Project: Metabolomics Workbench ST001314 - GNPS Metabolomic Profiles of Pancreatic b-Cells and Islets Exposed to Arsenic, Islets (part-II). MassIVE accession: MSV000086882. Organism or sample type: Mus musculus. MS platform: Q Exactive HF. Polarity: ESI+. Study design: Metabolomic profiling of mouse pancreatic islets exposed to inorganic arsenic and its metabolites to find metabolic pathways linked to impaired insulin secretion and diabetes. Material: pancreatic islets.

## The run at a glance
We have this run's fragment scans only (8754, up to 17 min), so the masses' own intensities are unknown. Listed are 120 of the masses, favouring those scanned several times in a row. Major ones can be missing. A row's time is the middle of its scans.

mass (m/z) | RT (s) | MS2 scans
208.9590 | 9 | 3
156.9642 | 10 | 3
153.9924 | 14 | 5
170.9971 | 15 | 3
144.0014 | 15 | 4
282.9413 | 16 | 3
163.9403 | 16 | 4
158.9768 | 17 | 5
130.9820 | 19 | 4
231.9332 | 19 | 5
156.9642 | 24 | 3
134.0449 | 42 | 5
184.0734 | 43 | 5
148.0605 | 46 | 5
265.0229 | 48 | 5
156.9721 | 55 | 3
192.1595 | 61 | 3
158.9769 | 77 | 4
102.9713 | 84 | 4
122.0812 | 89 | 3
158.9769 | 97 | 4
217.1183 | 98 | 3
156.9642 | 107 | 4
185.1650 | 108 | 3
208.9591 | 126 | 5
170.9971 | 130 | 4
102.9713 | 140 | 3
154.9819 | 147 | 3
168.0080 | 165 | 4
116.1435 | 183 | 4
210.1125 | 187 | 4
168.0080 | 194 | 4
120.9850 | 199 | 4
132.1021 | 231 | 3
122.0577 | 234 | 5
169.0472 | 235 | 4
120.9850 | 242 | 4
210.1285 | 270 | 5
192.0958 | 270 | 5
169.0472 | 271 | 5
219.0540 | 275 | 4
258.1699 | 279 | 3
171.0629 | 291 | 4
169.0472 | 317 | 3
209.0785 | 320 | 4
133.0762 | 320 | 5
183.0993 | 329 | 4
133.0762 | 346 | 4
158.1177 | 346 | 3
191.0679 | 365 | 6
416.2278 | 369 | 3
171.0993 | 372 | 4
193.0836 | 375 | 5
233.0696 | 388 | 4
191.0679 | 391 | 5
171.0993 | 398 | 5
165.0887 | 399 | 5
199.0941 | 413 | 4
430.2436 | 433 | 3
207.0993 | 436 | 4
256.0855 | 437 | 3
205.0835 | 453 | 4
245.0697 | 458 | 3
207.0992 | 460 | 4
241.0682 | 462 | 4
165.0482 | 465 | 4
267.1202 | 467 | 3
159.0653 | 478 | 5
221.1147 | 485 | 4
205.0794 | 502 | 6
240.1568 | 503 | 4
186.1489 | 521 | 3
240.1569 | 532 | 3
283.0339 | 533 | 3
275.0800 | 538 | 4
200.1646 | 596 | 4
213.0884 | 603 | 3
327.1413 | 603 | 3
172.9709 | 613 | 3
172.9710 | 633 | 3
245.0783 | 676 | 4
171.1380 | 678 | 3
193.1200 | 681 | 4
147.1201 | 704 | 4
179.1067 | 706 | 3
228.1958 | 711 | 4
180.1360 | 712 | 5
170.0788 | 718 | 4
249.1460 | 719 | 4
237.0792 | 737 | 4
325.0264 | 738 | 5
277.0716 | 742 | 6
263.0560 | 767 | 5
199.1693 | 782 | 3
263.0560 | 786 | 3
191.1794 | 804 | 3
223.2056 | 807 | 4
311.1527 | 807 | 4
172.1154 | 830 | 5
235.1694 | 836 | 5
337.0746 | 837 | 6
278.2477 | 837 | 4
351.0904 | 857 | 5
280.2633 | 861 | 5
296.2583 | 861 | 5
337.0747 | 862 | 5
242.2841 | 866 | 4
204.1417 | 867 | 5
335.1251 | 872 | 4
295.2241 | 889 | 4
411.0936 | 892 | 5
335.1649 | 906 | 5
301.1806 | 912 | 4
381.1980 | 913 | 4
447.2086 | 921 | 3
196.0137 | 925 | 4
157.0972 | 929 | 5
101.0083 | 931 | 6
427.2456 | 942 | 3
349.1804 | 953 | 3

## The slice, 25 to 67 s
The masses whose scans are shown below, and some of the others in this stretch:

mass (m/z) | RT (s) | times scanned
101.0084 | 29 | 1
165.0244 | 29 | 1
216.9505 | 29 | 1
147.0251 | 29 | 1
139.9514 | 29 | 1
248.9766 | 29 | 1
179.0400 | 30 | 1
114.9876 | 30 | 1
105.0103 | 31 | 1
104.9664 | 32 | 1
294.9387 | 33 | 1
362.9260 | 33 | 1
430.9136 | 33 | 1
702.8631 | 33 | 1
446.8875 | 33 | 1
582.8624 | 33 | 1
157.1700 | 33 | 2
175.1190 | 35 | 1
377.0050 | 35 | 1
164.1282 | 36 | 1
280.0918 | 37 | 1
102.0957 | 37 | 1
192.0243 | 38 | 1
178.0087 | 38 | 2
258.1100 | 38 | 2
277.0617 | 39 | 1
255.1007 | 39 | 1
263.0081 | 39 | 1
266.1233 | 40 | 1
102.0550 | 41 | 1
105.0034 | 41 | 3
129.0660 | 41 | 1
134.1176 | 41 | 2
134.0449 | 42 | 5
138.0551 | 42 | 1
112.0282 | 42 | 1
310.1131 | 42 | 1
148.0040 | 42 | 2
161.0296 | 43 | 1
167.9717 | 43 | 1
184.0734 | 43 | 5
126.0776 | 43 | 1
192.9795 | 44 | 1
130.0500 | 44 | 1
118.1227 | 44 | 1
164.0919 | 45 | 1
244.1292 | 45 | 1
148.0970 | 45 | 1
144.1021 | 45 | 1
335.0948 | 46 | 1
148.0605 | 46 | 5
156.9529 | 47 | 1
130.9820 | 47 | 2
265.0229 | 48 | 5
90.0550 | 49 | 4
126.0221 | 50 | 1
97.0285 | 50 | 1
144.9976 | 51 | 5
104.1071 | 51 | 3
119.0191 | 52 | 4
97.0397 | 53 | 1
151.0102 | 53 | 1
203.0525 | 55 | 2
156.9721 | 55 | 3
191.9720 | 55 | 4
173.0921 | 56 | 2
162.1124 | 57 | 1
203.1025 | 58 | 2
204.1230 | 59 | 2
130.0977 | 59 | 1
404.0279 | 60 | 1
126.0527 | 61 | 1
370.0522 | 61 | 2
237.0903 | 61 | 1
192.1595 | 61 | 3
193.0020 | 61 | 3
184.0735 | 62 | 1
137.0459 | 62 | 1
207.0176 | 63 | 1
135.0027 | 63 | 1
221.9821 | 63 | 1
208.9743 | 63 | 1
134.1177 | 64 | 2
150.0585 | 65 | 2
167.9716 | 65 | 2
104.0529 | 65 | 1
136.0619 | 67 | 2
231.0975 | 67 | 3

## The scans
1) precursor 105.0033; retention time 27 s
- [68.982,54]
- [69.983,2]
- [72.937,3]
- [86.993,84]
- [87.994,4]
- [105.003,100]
Likely magnesium adduct ion: MgCH5O4+. A better scan would help confirm this.

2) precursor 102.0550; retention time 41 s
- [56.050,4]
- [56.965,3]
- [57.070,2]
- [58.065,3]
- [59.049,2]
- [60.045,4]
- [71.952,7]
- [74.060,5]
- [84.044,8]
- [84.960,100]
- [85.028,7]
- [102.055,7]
The ion is C4H8NO2+. Possibly formed in the source. Much of the strong signal is not assigned to this ion.

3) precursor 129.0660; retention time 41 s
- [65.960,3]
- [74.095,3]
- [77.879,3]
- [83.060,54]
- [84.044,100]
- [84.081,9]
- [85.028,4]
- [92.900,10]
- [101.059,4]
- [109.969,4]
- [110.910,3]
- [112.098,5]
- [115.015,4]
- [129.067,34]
Tentatively Glutamine, NC(=O)CCC(N)C(=O)O (C5H10N2O3, [M+H-H2O]+). Another ion of the same compound would help confirm this.
Peak assignments:
  m/z 84.044 C4H6NO+
  m/z 83.060 C4H7N2+

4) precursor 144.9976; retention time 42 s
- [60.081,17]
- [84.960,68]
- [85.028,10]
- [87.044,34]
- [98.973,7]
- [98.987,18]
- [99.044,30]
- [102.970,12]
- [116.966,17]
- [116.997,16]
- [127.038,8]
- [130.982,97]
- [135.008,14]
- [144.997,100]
Reads as inorganic or metal-containing ion. A better scan would help confirm this.

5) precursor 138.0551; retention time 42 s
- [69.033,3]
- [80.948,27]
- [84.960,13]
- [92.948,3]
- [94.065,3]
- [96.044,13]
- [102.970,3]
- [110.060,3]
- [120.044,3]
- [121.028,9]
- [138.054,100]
The ion is C7H8NO2+.

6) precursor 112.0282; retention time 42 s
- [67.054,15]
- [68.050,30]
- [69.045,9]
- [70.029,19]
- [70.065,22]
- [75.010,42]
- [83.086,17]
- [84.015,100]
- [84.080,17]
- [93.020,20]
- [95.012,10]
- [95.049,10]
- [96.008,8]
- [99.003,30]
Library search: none. No confident formula.

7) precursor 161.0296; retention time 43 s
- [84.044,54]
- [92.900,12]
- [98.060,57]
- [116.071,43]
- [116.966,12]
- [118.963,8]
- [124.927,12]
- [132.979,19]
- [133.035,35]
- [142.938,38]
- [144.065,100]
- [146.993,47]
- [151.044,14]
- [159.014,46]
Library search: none. No confident formula. Losses from the precursor: CO to 133.035.

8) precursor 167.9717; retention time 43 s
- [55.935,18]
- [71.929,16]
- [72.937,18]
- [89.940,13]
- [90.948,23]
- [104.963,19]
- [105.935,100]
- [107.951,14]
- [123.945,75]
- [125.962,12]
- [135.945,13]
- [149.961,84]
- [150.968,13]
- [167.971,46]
Reads as inorganic or metal-containing ion.

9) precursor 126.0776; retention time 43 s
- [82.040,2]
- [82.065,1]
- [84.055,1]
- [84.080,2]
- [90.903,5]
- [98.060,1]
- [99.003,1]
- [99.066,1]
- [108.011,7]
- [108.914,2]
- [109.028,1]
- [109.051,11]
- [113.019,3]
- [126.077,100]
Ion C4H8N5+, likely [M+H]+ of C4H7N5; structure open.

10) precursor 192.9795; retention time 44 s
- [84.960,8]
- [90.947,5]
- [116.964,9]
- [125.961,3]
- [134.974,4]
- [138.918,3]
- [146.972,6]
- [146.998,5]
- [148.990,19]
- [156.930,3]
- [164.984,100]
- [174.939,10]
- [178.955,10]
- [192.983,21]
Reads as inorganic or metal-containing ion.

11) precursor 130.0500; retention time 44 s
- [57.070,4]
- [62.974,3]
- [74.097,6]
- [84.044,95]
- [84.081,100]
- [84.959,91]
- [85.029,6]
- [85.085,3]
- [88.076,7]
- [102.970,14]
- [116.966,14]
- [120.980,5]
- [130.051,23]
The ion is C5H8NO3+. Much of the strong signal is not assigned to this ion.

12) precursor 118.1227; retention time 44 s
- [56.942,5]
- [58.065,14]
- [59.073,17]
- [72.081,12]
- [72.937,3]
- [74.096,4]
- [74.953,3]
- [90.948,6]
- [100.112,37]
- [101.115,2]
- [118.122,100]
Likely N,N-Diethylethanolamine, CCN(CC)CCO (C6H15NO, [M+H]+). Class: Organonitrogen compounds.
Ranked candidates for C6H15NO [M+H]+:
  N,N-Diethylethanolamine, CCN(CC)CCO 83%
  other 17%
Peak assignments:
  m/z 118.122 C6H16NO+ precursor
  m/z 100.112 C6H14N+
  m/z 74.096 C4H12N+
  m/z 72.081 C4H10N+
  m/z 58.065 C3H8N+

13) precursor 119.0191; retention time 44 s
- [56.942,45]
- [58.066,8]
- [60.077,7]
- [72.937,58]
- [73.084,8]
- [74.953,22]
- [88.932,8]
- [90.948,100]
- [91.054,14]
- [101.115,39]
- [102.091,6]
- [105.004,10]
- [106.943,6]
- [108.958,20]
Reads as inorganic or metal-containing ion.

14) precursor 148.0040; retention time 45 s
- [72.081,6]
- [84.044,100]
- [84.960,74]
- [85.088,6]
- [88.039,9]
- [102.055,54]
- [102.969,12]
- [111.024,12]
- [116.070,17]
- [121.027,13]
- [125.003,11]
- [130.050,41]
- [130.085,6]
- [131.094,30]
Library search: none. No confident formula.

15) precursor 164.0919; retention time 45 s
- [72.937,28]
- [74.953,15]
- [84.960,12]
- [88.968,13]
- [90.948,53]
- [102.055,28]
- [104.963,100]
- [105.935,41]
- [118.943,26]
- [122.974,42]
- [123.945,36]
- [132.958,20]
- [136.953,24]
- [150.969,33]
Reads as inorganic or metal-containing ion.

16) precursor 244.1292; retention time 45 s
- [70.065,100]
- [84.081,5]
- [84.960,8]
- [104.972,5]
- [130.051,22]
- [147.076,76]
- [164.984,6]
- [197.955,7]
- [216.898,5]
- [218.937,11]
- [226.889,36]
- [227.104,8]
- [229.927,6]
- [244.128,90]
[M+H]+ of C10H17N3O4; probably Pro-Gln, NC(=O)CCC(NC(=O)C1CCCN1)C(=O)O or a near isomer. Class: Carboxylic acids and derivatives.
Peak assignments:
  m/z 244.128 C10H18N3O4+ precursor
  m/z 147.076 C5H11N2O3+
  m/z 130.051 C5H8NO3+
  m/z 84.081 C5H10N+
  m/z 70.065 C4H8N+

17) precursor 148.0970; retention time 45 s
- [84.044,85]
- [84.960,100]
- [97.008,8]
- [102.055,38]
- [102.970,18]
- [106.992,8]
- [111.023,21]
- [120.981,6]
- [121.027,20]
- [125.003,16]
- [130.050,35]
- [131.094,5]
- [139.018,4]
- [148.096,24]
The ion is C6H14NO3+. Much of the strong signal is not assigned to this ion.

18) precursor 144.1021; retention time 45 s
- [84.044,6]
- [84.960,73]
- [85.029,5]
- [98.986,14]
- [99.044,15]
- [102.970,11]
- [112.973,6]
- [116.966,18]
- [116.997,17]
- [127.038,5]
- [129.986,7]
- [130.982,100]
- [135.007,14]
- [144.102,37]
Ion formula probably C7H14NO2+. Another ion of the same compound would help confirm this. Much of the strong signal is not assigned to this ion.

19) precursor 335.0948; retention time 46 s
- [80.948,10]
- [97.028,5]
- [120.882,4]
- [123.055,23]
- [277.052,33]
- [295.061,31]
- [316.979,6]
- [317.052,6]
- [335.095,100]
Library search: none. No confident formula.

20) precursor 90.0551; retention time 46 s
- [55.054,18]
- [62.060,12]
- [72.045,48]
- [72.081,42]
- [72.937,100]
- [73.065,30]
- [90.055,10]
Ion C3H8NO2+, likely [M+H]+ of C3H7NO2; structure open. Much of the strong signal is not assigned to this ion.

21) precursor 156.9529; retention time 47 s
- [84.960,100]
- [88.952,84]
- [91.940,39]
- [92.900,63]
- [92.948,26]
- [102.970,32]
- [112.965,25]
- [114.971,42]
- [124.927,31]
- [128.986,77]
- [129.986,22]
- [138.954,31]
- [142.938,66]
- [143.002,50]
Reads as inorganic or metal-containing ion.

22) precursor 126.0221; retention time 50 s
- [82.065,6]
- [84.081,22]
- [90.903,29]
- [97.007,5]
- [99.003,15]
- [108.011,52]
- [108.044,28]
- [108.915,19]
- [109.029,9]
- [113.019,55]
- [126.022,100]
Ion formula probably C2H8NO3S+.

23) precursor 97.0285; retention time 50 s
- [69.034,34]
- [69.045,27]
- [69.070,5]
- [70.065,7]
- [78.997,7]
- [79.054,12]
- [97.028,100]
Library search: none. No confident formula. Losses from the precursor: CO to 69.034.

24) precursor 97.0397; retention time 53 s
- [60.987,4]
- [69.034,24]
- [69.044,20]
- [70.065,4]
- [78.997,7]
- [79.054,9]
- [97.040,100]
Ion C4H5N2O+, likely [M+H]+ of C4H4N2O; structure open.

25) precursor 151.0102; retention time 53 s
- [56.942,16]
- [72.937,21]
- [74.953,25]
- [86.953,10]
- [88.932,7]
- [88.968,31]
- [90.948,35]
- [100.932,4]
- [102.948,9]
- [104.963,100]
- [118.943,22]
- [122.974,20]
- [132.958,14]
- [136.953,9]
Reads as inorganic or metal-containing ion.

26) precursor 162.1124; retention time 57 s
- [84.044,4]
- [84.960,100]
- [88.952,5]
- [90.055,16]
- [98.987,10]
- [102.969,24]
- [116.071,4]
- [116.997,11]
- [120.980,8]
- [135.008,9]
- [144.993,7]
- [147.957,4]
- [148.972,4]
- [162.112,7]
Ion formula probably C7H16NO3+. The call may need more than this one scan. Much of the strong signal is not assigned to this ion.

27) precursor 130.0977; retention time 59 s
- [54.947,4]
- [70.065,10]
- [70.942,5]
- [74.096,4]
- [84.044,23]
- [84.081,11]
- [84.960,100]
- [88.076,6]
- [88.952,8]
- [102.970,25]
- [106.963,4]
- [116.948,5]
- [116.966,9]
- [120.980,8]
Ion formula probably C5H12N3O+. Much of the strong signal is not assigned to this ion.

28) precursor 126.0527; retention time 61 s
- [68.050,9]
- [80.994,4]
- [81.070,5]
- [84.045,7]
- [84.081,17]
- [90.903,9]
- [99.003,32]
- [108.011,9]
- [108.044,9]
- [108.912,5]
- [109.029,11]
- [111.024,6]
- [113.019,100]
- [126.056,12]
The ion is C4H9NNaO2+. Another ion of the same compound would help confirm this. Much of the strong signal is not assigned to this ion.

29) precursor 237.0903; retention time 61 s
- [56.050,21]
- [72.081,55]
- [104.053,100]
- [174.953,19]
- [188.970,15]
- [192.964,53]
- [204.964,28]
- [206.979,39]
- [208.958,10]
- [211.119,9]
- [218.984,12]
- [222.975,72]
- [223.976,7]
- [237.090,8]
Ion C8H17N2O4S+, likely [M+H]+ of C8H16N2O4S; structure open. Much of the strong signal is not assigned to this ion.

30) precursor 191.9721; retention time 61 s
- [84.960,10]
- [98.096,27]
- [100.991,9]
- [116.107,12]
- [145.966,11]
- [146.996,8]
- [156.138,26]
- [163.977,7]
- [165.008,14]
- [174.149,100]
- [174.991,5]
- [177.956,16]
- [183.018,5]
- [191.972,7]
Reads as inorganic or metal-containing ion. A better scan would help confirm this.

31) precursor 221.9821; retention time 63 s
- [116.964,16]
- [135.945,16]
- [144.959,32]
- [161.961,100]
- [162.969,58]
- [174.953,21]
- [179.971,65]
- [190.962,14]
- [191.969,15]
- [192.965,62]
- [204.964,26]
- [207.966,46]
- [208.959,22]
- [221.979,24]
Reads as inorganic or metal-containing ion.

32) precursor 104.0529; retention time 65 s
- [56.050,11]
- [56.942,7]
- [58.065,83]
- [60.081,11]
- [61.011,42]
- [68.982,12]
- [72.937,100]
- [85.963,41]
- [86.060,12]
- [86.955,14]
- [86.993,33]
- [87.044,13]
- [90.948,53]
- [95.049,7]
The ion is C4H10NS+. Possibly formed in the source. Much of the strong signal is not assigned to this ion.

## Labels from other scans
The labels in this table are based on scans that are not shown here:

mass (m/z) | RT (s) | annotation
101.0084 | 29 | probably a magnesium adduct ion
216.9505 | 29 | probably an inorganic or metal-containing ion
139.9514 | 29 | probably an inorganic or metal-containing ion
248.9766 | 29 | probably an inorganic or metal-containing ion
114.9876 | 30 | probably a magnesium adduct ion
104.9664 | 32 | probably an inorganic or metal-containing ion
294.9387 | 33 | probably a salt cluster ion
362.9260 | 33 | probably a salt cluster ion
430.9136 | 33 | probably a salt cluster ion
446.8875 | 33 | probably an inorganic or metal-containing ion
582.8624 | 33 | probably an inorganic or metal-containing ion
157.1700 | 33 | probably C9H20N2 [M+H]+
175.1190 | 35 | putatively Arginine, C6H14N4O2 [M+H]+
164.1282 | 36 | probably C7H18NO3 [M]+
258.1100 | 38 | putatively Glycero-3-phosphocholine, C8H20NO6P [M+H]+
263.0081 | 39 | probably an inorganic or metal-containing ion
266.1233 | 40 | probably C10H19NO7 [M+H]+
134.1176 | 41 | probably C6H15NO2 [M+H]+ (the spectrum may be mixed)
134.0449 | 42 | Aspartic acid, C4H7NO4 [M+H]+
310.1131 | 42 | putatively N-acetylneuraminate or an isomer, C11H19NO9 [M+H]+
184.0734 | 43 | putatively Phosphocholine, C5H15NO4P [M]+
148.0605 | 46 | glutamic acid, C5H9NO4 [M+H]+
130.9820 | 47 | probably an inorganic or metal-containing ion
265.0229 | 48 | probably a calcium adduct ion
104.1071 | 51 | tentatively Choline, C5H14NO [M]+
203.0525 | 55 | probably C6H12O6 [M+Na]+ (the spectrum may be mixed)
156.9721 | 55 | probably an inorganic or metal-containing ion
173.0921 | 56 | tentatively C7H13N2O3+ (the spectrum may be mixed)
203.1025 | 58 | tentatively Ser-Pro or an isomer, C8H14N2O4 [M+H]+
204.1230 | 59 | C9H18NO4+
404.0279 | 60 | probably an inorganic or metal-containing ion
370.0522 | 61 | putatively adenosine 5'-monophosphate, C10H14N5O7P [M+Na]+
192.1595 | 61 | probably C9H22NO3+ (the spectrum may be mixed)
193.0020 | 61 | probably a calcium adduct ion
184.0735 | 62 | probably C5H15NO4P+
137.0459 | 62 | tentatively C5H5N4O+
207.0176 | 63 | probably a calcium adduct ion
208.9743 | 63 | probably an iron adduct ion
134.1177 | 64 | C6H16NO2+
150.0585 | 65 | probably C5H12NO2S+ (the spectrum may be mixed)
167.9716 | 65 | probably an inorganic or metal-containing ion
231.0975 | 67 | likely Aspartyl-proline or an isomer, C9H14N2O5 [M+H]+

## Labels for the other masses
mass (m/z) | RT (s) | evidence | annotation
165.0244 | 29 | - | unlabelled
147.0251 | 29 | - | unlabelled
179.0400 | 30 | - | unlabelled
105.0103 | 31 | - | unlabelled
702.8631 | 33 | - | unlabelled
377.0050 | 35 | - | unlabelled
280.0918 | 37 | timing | probably [M+Na]+ of the molecule that gives 258.1100 (putatively Glycero-3-phosphocholine)
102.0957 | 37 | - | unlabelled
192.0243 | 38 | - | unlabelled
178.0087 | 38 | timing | probably [M+2Na-H]+ of the molecule that gives 134.0449 (Aspartic acid)
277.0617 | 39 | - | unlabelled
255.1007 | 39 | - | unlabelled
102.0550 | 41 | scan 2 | probably C4H8NO2+ (the spectrum may be mixed)
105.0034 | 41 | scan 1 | probably a magnesium adduct ion
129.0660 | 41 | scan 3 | tentatively Glutamine, C5H10N2O3 [M+H-H2O]+
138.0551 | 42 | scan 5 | probably C7H8NO2+
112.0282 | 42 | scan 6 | unlabelled
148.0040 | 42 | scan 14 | unlabelled
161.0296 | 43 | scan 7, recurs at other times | unlabelled (perhaps background, or a peak's tail)
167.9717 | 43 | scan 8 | probably an inorganic or metal-containing ion
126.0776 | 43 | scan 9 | probably C4H7N5 [M+H]+
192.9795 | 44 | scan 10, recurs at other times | probably an inorganic or metal-containing ion (perhaps background, or a peak's tail)
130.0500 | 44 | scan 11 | probably C5H8NO3+ (the spectrum may be mixed)
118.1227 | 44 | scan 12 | likely N,N-Diethylethanolamine, C6H15NO [M+H]+, usually a lab contaminant
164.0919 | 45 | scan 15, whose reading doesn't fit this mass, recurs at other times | unlabelled (perhaps background, or a peak's tail)
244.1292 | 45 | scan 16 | likely Pro-Gln or an isomer, C10H17N3O4 [M+H]+
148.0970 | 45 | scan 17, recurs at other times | probably C6H14NO3+ (the spectrum may be mixed) (perhaps background, or a peak's tail)
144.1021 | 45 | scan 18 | tentatively C7H14NO2+ (the spectrum may be mixed)
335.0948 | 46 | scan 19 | unlabelled
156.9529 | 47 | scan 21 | probably an inorganic or metal-containing ion
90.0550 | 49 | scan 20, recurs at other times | probably C3H7NO2 [M+H]+ (the spectrum may be mixed) (perhaps background, or a peak's tail)
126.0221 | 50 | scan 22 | tentatively C2H8NO3S+
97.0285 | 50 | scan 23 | unlabelled
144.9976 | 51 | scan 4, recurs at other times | probably an inorganic or metal-containing ion (perhaps background, or a peak's tail)
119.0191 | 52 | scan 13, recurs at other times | probably an inorganic or metal-containing ion (perhaps background, or a peak's tail)
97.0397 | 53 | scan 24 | probably C4H4N2O [M+H]+
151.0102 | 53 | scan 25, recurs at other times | probably an inorganic or metal-containing ion (perhaps background, or a peak's tail)
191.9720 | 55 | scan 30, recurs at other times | probably an inorganic or metal-containing ion (perhaps background, or a peak's tail)
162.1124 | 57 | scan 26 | tentatively C7H16NO3+ (the spectrum may be mixed)
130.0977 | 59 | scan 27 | tentatively C5H12N3O+ (the spectrum may be mixed)
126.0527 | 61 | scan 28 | probably C4H9NNaO2+ (the spectrum may be mixed)
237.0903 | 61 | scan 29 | probably C8H16N2O4S [M+H]+ (the spectrum may be mixed)
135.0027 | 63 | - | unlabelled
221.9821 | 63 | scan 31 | probably an inorganic or metal-containing ion
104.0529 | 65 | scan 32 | probably C4H10NS+ (the spectrum may be mixed)
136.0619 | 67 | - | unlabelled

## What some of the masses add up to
- At 38 s, 2 masses probably come from one molecule, putatively Glycero-3-phosphocholine (C8H20NO6P): 258.1100 [M+H]+ and 280.0918 [M+Na]+.
- At 42 s, 2 masses probably come from one molecule, Aspartic acid (C4H7NO4): 134.0449 [M+H]+ and 178.0087 [M+2Na-H]+.